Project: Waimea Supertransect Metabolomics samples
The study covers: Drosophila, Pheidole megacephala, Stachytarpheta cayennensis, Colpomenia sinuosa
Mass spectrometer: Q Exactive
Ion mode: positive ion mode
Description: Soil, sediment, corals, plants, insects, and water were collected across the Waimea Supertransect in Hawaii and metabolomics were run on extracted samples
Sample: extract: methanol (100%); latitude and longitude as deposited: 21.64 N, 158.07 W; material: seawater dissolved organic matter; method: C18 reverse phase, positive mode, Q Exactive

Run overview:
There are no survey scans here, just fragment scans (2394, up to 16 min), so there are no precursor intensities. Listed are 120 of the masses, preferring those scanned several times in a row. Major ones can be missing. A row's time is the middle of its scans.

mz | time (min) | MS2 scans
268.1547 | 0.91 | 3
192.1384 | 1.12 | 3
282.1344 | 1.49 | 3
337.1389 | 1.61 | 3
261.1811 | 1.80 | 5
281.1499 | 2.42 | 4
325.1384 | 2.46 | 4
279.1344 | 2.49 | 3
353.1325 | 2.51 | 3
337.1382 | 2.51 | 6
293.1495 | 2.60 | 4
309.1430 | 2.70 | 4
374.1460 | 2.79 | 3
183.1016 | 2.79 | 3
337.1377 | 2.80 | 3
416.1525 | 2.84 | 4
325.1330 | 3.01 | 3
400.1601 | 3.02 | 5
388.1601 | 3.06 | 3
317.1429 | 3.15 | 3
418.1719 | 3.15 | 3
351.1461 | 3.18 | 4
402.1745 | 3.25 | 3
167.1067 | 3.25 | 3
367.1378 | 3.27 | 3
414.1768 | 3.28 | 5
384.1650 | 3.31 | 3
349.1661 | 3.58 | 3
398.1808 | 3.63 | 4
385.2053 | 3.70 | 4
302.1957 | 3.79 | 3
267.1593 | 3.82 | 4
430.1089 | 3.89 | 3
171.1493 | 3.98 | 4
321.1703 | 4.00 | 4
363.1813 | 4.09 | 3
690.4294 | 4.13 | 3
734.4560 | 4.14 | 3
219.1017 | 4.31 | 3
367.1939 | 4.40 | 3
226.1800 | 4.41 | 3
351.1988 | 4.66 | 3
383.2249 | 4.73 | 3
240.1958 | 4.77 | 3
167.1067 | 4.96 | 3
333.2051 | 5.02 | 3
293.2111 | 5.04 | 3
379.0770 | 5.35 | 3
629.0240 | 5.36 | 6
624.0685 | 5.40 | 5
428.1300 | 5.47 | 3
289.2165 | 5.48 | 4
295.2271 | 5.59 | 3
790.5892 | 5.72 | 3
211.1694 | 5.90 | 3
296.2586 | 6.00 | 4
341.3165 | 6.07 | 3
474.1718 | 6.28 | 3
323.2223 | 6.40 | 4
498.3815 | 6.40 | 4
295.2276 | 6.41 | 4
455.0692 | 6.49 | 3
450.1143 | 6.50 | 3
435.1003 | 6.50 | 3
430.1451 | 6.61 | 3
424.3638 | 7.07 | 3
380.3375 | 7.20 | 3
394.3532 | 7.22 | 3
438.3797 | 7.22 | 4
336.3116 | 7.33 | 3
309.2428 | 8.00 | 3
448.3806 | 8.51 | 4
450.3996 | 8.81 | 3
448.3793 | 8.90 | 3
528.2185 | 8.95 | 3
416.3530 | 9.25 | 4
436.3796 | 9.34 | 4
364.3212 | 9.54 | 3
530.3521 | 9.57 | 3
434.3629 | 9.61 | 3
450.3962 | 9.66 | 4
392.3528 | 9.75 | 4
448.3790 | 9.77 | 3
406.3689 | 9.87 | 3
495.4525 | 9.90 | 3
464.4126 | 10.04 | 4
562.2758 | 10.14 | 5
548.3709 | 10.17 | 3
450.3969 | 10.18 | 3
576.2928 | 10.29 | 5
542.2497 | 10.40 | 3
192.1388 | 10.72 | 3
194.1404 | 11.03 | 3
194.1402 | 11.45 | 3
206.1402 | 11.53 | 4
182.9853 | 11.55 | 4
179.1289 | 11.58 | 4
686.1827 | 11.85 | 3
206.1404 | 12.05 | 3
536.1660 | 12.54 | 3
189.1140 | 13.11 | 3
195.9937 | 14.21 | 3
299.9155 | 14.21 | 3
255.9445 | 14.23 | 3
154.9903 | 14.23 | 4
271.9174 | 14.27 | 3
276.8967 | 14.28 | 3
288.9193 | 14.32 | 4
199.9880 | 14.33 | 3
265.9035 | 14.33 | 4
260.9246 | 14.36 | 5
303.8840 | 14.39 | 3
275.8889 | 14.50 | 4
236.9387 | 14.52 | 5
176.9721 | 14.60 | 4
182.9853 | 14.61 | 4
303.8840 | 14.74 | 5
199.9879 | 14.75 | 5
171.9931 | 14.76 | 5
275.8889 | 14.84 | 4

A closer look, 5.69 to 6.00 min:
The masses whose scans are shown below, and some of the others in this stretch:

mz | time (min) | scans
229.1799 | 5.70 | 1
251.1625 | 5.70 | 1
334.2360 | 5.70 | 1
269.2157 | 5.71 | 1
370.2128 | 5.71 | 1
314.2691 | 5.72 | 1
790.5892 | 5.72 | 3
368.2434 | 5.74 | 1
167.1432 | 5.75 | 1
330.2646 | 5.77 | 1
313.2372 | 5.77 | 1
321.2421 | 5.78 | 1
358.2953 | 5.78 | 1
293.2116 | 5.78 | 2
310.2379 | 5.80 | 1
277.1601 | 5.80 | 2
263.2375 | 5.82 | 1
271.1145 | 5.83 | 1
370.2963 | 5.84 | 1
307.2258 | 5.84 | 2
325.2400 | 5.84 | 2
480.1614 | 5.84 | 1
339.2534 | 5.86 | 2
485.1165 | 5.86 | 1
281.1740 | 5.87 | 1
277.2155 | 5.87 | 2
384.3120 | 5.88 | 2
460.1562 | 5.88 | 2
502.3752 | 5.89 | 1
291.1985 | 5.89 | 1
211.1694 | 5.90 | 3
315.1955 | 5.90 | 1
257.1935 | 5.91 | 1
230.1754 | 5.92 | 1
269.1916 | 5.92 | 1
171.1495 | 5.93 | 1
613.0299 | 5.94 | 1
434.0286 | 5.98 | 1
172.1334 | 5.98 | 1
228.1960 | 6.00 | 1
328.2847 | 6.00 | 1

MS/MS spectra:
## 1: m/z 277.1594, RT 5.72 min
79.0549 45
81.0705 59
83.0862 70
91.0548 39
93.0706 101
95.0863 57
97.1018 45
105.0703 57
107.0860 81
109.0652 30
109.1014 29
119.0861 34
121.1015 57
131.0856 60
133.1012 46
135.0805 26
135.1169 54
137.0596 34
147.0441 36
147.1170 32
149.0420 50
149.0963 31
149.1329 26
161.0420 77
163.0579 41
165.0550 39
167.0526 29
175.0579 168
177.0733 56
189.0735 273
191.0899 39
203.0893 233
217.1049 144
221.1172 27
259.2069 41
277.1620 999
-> By mass alone: 133.1012 C10H13+, 131.0856 C10H11+, 119.0861 C9H11+, 109.1014 C8H13+, 107.0860 C8H11+, 105.0703 C8H9+, 97.1018 C7H13+, 95.0863 C7H11+, 93.0706 C7H9+, 91.0548 C7H7+, 83.0862 C6H11+, 81.0705 C6H9+, 79.0549 C6H7+. No formula scored well. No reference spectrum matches.

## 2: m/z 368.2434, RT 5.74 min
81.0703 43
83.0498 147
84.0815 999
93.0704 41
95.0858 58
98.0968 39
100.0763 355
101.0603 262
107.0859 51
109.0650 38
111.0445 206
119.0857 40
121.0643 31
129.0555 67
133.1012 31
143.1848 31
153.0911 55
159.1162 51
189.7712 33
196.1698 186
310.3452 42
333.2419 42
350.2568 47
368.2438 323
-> Tentative composition C20H34NO5+. Estimated probability 0.81.
Peak assignments:
- m/z 81.0703 C6H9+
- m/z 83.0498 C5H7O+
- m/z 84.0815 C5H10N+
- m/z 93.0704 C7H9+
- m/z 95.0858 C7H11+
- m/z 100.0763 C5H10NO+
- m/z 101.0603 C5H9O2+
- m/z 107.0859 C8H11+
- m/z 111.0445 C6H7O2+
- m/z 119.0857 C9H11+
- m/z 129.0555 C6H9O3+
- m/z 153.0911 C9H13O2+
- m/z 196.1698 C12H22NO+
- m/z 368.2438 precursor

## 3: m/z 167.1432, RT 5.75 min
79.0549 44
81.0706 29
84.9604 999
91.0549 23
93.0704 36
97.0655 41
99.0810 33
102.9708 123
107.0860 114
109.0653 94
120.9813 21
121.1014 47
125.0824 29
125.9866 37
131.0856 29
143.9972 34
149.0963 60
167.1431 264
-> C11H19O+; most likely C11H18O as [M+H]+. No structure assigned. Some main peaks are unassigned, so the spectrum may be mixed.

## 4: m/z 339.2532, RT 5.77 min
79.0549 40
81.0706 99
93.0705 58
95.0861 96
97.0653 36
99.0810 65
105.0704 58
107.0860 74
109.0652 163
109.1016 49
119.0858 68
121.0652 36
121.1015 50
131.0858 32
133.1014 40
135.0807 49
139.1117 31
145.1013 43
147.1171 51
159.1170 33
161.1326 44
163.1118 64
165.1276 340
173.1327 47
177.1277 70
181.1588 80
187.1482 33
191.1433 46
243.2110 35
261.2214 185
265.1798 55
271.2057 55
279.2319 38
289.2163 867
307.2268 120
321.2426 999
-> C20H35O4+; most likely C20H34O4 as [M+H]+. No structure assigned. Estimated probability 0.99.
Peak assignments:
- m/z 81.0706 C6H9+
- m/z 93.0705 C7H9+
- m/z 95.0861 C7H11+
- m/z 99.0810 C6H11O+
- m/z 105.0704 C8H9+
- m/z 107.0860 C8H11+
- m/z 109.0652 C7H9O+
- m/z 109.1016 C8H13+
- m/z 119.0858 C9H11+
- m/z 121.1015 C9H13+
- m/z 133.1014 C10H13+
- m/z 135.0807 C9H11O+
- m/z 145.1013 C11H13+
- m/z 147.1171 C11H15+
- m/z 161.1326 C12H17+
- m/z 163.1118 C11H15O+
- m/z 165.1276 C11H17O+
- m/z 173.1327 C13H17+
- m/z 177.1277 C12H17O+
- m/z 181.1588 C12H21O+
- m/z 191.1433 C13H19O+
- m/z 261.2214 C18H29O+ (C2H6O3 lost)
- m/z 271.2057 C19H27O+
- m/z 289.2163 C19H29O2+
- m/z 307.2268 C19H31O3+ (CH4O lost)
- m/z 321.2426 C20H33O3+ (H2O lost)

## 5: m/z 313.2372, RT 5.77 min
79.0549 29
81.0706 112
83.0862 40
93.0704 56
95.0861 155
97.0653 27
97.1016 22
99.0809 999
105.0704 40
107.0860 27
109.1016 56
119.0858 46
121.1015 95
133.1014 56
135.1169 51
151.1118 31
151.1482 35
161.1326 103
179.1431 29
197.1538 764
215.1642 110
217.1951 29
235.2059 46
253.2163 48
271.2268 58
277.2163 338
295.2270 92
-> Composition C18H33O4+; not identified further. Estimated probability 1.00.
Peak assignments:
- m/z 81.0706 C6H9+
- m/z 93.0704 C7H9+
- m/z 95.0861 C7H11+
- m/z 99.0809 C6H11O+
- m/z 105.0704 C8H9+
- m/z 109.1016 C8H13+
- m/z 119.0858 C9H11+
- m/z 121.1015 C9H13+
- m/z 133.1014 C10H13+
- m/z 135.1169 C10H15+
- m/z 161.1326 C12H17+
- m/z 197.1538 C12H21O2+
- m/z 215.1642 C12H23O3+ (C6H10O lost)
- m/z 235.2059 C16H27O+ (C2H6O3 lost)
- m/z 253.2163 C16H29O2+ (C2H4O2 lost)
- m/z 271.2268 C16H31O3+ (C2H2O lost)
- m/z 277.2163 C18H29O2+ (2 H2O lost)
- m/z 295.2270 C18H31O3+ (H2O lost)

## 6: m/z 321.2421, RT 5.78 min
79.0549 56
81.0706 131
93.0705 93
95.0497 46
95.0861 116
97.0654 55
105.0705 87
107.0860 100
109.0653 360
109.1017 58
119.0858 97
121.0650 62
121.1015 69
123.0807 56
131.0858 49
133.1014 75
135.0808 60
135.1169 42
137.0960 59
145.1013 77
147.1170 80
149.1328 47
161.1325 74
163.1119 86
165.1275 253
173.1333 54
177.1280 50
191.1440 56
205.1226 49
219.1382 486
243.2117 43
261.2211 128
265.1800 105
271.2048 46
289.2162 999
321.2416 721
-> Comes out with scan 4, and together they fit one molecule, C20H34O4, as [M+H]+ there and [M+H-H2O]+ here. Without that clue: Neutral losses: CH4O to 289.2162, C4H8 to 265.1800, C2H4O2 to 261.2211. Formula candidates: C20H33O3+, score 0.83. Assuming C20H33O3+: assigned ions: 289.2162 C19H29O2+, 265.1800 C16H25O3+, 243.2117 C18H27+, 219.1382 C14H19O2+, 205.1226 C13H17O2+, 191.1440 C13H19O+, 177.1280 C12H17O+, 173.1333 C13H17+, 165.1275 C11H17O+, 163.1119 C11H15O+, 161.1325 C12H17+, 149.1328 C11H17+, 147.1170 C11H15+, 145.1013 C11H13+, 137.0960 C9H13O+, 135.1169 C10H15+, 135.0808 C9H11O+, 133.1014 C10H13+, 131.0858 C10H11+, 123.0807 C8H11O+, 121.1015 C9H13+, 121.0650 C8H9O+, 119.0858 C9H11+, 109.1017 C8H13+, 109.0653 C7H9O+, 107.0860 C8H11+, 105.0705 C8H9+, 97.0654 C6H9O+, 95.0861 C7H11+, 95.0497 C6H7O+, 93.0705 C7H9+, 81.0706 C6H9+, 79.0549 C6H7+. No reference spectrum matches. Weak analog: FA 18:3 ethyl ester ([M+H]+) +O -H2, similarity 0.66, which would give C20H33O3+.

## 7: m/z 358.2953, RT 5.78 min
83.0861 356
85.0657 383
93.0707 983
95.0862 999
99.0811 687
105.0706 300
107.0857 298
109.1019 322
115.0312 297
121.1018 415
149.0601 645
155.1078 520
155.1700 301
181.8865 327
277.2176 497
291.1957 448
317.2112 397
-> Composition C20H40NO4+; not identified further. Estimated probability 0.98.
Peak assignments:
- m/z 83.0861 C6H11+
- m/z 85.0657 C5H9O+
- m/z 93.0707 C7H9+
- m/z 95.0862 C7H11+
- m/z 99.0811 C6H11O+
- m/z 105.0706 C8H9+
- m/z 107.0857 C8H11+
- m/z 109.1019 C8H13+
- m/z 121.1018 C9H13+
- m/z 149.0601 C9H9O2+
- m/z 155.1078 C9H15O2+
- m/z 277.2176 C18H29O2+

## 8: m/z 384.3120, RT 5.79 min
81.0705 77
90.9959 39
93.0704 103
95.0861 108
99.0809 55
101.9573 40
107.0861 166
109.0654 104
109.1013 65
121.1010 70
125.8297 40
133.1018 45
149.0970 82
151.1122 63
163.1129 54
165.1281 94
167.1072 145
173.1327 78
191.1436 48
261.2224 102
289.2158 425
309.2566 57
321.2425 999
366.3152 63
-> C22H42NO4+; most likely C22H38O4 as [M+NH4]+. No structure assigned. Estimated probability 0.92.
Peak assignments:
- m/z 81.0705 C6H9+
- m/z 93.0704 C7H9+
- m/z 95.0861 C7H11+
- m/z 99.0809 C6H11O+
- m/z 107.0861 C8H11+
- m/z 109.0654 C7H9O+
- m/z 109.1013 C8H13+
- m/z 121.1010 C9H13+
- m/z 133.1018 C10H13+
- m/z 149.0970 C10H13O+
- m/z 151.1122 C10H15O+
- m/z 163.1129 C11H15O+
- m/z 165.1281 C11H17O+
- m/z 167.1072 C10H15O2+
- m/z 173.1327 C13H17+
- m/z 191.1436 C13H19O+
- m/z 321.2425 C20H33O3+

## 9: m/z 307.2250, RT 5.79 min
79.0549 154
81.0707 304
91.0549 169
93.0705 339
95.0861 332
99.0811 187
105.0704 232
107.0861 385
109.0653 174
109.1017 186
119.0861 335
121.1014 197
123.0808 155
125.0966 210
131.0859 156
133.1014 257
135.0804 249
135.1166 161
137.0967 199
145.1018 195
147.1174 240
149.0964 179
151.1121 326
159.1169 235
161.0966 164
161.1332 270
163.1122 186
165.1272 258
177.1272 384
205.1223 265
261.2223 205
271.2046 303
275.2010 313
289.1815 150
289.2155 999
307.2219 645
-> Neutral losses: H2O to 289.2155, 2 H2O to 271.2046. By mass alone: 159.1169 C12H15+, 133.1014 C10H13+, 125.0966 C8H13O+, 121.1014 C9H13+, 109.1017 C8H13+, 107.0861 C8H11+, 105.0704 C8H9+, 99.0811 C6H11O+, 95.0861 C7H11+, 93.0705 C7H9+, 91.0549 C7H7+, 81.0707 C6H9+, 79.0549 C6H7+. Possible markers: 91.0549 (benzyl or tropylium). No formula scored well. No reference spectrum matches.

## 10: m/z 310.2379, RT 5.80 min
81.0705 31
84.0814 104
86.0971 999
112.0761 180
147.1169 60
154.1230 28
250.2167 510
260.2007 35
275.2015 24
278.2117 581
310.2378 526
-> C18H32NO3+; most likely C18H31NO3 as [M+H]+. No structure assigned. Estimated probability 0.87.
Peak assignments:
- m/z 84.0814 C5H10N+
- m/z 86.0971 C5H12N+
- m/z 112.0761 C6H10NO+
- m/z 147.1169 C11H15+
- m/z 250.2167 C16H28NO+ (C2H4O2 lost)
- m/z 278.2117 C17H28NO2+ (CH4O lost)
- m/z 310.2378 precursor

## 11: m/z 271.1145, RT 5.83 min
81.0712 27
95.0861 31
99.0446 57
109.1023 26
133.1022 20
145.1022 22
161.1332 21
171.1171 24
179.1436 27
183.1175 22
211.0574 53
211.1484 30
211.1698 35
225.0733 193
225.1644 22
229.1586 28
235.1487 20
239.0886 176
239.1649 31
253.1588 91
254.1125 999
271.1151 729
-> Neutral losses: CH4O to 239.0886, C2H6O to 225.0733. By mass alone: 99.0446 C5H7O2+. Formula candidates: C17H19OS+, score 0.15. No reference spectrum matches.

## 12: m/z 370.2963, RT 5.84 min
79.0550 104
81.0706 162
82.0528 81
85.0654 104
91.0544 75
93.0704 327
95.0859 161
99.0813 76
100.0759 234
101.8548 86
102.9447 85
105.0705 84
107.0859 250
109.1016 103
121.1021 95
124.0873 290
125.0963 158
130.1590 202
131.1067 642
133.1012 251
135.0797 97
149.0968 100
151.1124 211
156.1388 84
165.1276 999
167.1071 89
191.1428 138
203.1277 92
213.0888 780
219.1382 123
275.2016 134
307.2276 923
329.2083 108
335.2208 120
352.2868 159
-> Neutral losses: H2O to 352.2868. By mass alone: 156.1388 C9H18NO+, 151.1124 C10H15O+, 149.0968 C10H13O+, 133.1012 C10H13+, 130.1590 C8H20N+, 124.0873 C6H10N3+, 121.1021 C9H13+, 109.1016 C8H13+, 107.0859 C8H11+, 105.0705 C8H9+, 100.0759 C5H10NO+, 99.0813 C6H11O+, 95.0859 C7H11+, 93.0704 C7H9+, 91.0544 C7H7+, 85.0654 C5H9O+, 81.0706 C6H9+, 79.0550 C6H7+. No formula scored well. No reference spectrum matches.

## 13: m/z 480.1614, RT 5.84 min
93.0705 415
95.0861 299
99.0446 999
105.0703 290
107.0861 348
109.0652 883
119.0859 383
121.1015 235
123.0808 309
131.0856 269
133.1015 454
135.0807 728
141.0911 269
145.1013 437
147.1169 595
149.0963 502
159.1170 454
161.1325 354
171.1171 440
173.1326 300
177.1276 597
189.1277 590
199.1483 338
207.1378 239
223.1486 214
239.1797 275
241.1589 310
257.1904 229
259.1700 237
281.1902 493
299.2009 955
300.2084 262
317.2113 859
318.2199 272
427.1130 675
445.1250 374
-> Neutral losses: H2O + NH3 to 445.1250. By mass alone: 173.1326 C13H17+, 171.1171 C13H15+, 159.1170 C12H15+, 147.1169 C11H15+, 145.1013 C11H13+, 133.1015 C10H13+, 131.0856 C10H11+, 123.0808 C8H11O+, 121.1015 C9H13+, 119.0859 C9H11+, 109.0652 C7H9O+, 107.0861 C8H11+, 105.0703 C8H9+, 99.0446 C5H7O2+, 95.0861 C7H11+, 93.0705 C7H9+. No formula scored well. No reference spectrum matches.

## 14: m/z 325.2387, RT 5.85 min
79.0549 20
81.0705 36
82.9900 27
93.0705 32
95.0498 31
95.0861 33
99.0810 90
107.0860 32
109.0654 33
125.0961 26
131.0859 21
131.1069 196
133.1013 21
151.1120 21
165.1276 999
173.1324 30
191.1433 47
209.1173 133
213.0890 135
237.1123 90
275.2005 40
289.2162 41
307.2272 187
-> Tentative composition C19H33O4+. Estimated probability 0.69.
Peak assignments:
- m/z 99.0810 C6H11O+
- m/z 131.1069 C7H15O2+
- m/z 165.1276 C11H17O+
- m/z 191.1433 C13H19O+
- m/z 209.1173 C12H17O3+
- m/z 307.2272 C19H31O3+ (H2O lost)

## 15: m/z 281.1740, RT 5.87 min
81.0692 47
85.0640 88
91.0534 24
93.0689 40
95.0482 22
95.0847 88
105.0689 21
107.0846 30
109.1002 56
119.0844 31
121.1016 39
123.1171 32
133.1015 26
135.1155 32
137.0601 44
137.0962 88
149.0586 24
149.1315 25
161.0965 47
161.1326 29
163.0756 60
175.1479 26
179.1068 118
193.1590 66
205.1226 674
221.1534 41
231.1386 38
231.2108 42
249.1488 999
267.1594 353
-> C16H25O4+; most likely C16H24O4 as [M+H]+. No structure assigned. Estimated probability 0.96.
Peak assignments:
- m/z 137.0601 C8H9O2+
- m/z 137.0962 C9H13O+
- m/z 161.0965 C11H13O+
- m/z 163.0756 C10H11O2+
- m/z 179.1068 C11H15O2+
- m/z 193.1590 C13H21O+ (C3H4O3 lost)
- m/z 205.1226 C13H17O2+ (C3H8O2 lost)
- m/z 249.1488 C15H21O3+ (CH4O lost)
- m/z 267.1594 C15H23O4+ (CH2 lost)

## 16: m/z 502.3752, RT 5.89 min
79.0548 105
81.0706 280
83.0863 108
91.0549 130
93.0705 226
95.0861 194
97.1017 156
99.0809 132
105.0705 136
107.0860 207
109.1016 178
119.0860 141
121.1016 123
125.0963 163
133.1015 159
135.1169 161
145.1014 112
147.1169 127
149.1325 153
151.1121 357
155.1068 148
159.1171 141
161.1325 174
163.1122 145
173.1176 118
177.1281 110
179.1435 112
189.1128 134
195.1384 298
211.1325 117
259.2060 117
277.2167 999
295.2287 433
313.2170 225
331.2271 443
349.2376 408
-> By mass alone: 163.1122 C11H15O+, 161.1325 C12H17+, 159.1171 C12H15+, 149.1325 C11H17+, 147.1169 C11H15+, 145.1014 C11H13+, 135.1169 C10H15+, 133.1015 C10H13+, 121.1016 C9H13+, 119.0860 C9H11+, 109.1016 C8H13+, 107.0860 C8H11+, 105.0705 C8H9+, 99.0809 C6H11O+, 97.1017 C7H13+, 95.0861 C7H11+, 93.0705 C7H9+, 91.0549 C7H7+, 83.0863 C6H11+, 81.0706 C6H9+, 79.0548 C6H7+. No formula scored well. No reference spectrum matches.

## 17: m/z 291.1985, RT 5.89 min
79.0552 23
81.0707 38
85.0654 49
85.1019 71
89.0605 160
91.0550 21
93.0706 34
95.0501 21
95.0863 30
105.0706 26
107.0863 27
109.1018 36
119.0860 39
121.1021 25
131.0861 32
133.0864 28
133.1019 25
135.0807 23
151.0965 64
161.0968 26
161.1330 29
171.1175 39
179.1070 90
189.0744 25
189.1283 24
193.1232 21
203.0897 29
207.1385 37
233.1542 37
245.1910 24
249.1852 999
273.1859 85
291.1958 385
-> Tentative composition C18H27O3+. Estimated probability 0.79.
Peak assignments:
- m/z 85.0654 C5H9O+
- m/z 85.1019 C6H13+
- m/z 179.1070 C11H15O2+
- m/z 249.1852 C16H25O2+ (C2H2O lost)
- m/z 273.1859 C18H25O2+ (H2O lost)
- m/z 291.1958 precursor

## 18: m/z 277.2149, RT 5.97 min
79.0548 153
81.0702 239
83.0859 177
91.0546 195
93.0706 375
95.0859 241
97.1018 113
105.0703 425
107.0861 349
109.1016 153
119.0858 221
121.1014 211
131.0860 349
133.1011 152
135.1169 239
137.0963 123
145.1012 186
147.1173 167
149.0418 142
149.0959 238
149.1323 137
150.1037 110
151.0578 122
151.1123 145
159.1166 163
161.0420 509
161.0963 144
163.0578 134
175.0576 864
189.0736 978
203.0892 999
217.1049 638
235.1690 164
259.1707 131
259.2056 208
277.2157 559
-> Composition C18H29O2+; not identified further. Estimated probability 1.00.
Peak assignments:
- m/z 79.0548 C6H7+
- m/z 81.0702 C6H9+
- m/z 83.0859 C6H11+
- m/z 91.0546 C7H7+
- m/z 93.0706 C7H9+
- m/z 95.0859 C7H11+
- m/z 97.1018 C7H13+
- m/z 105.0703 C8H9+
- m/z 107.0861 C8H11+
- m/z 109.1016 C8H13+
- m/z 119.0858 C9H11+
- m/z 121.1014 C9H13+
- m/z 131.0860 C10H11+
- m/z 133.1011 C10H13+
- m/z 135.1169 C10H15+
- m/z 137.0963 C9H13O+
- m/z 145.1012 C11H13+
- m/z 147.1173 C11H15+
- m/z 149.0959 C10H13O+
- m/z 149.1323 C11H17+
- m/z 150.1037 C10H14O+•
- m/z 151.1123 C10H15O+
- m/z 159.1166 C12H15+
- m/z 161.0963 C11H13O+
- m/z 277.2157 precursor

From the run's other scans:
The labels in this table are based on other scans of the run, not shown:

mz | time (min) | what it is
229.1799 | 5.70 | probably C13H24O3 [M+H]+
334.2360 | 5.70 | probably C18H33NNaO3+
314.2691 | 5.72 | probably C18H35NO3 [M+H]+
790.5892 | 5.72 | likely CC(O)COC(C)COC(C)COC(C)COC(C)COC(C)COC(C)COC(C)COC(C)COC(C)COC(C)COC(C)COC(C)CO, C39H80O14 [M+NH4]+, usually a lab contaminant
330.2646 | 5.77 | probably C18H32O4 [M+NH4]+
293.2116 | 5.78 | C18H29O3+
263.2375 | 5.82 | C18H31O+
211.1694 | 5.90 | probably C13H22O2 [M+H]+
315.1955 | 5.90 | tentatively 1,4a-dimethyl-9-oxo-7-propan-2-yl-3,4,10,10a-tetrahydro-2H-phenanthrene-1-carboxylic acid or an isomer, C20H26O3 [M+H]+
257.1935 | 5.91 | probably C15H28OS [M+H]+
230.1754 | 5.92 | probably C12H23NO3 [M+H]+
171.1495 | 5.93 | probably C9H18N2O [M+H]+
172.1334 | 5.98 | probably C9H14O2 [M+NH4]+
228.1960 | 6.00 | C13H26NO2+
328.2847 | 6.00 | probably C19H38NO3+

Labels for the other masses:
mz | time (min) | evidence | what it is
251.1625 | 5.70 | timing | probably [M+Na]+ of the molecule that gives 229.1799 (C13H24O3)
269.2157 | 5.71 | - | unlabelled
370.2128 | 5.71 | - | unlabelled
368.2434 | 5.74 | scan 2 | tentatively C20H34NO5+
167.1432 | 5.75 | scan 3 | probably C11H18O [M+H]+ (the spectrum may be mixed)
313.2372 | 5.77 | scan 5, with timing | probably [M+H]+ of the molecule that gives 330.2646 (C18H32O4)
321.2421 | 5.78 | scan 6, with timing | probably [M+H-H2O]+ of the molecule that gives 339.2534 (C20H34O4)
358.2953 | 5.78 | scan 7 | C20H40NO4+
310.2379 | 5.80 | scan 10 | probably C18H31NO3 [M+H]+
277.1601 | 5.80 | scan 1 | unlabelled
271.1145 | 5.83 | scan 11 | unlabelled
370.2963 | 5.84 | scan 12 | unlabelled
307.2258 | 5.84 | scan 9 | unlabelled
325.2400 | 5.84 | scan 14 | tentatively C19H33O4+
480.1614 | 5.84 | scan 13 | unlabelled
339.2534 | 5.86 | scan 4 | probably C20H34O4 [M+H]+
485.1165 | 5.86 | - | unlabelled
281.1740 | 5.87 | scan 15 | probably C16H24O4 [M+H]+
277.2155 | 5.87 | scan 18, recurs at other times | C18H29O2+ (perhaps background, or a peak's tail)
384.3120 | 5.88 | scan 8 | probably C22H38O4 [M+NH4]+
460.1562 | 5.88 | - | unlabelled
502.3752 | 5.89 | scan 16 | unlabelled
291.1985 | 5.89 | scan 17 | tentatively C18H27O3+
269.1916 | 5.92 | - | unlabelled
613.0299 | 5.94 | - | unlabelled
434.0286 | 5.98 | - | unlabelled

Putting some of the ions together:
- At 5.70 min, 2 masses probably come from one molecule, C13H24O3: 229.1799 [M+H]+ and 251.1625 [M+Na]+.
- At 5.77 min, 2 masses probably come from one molecule, C18H32O4: 330.2646 [M+NH4]+ and 313.2372 [M+H]+.
- At 5.86 min, 2 masses probably come from one molecule, C20H34O4: 339.2534 [M+H]+ and 321.2421 [M+H-H2O]+.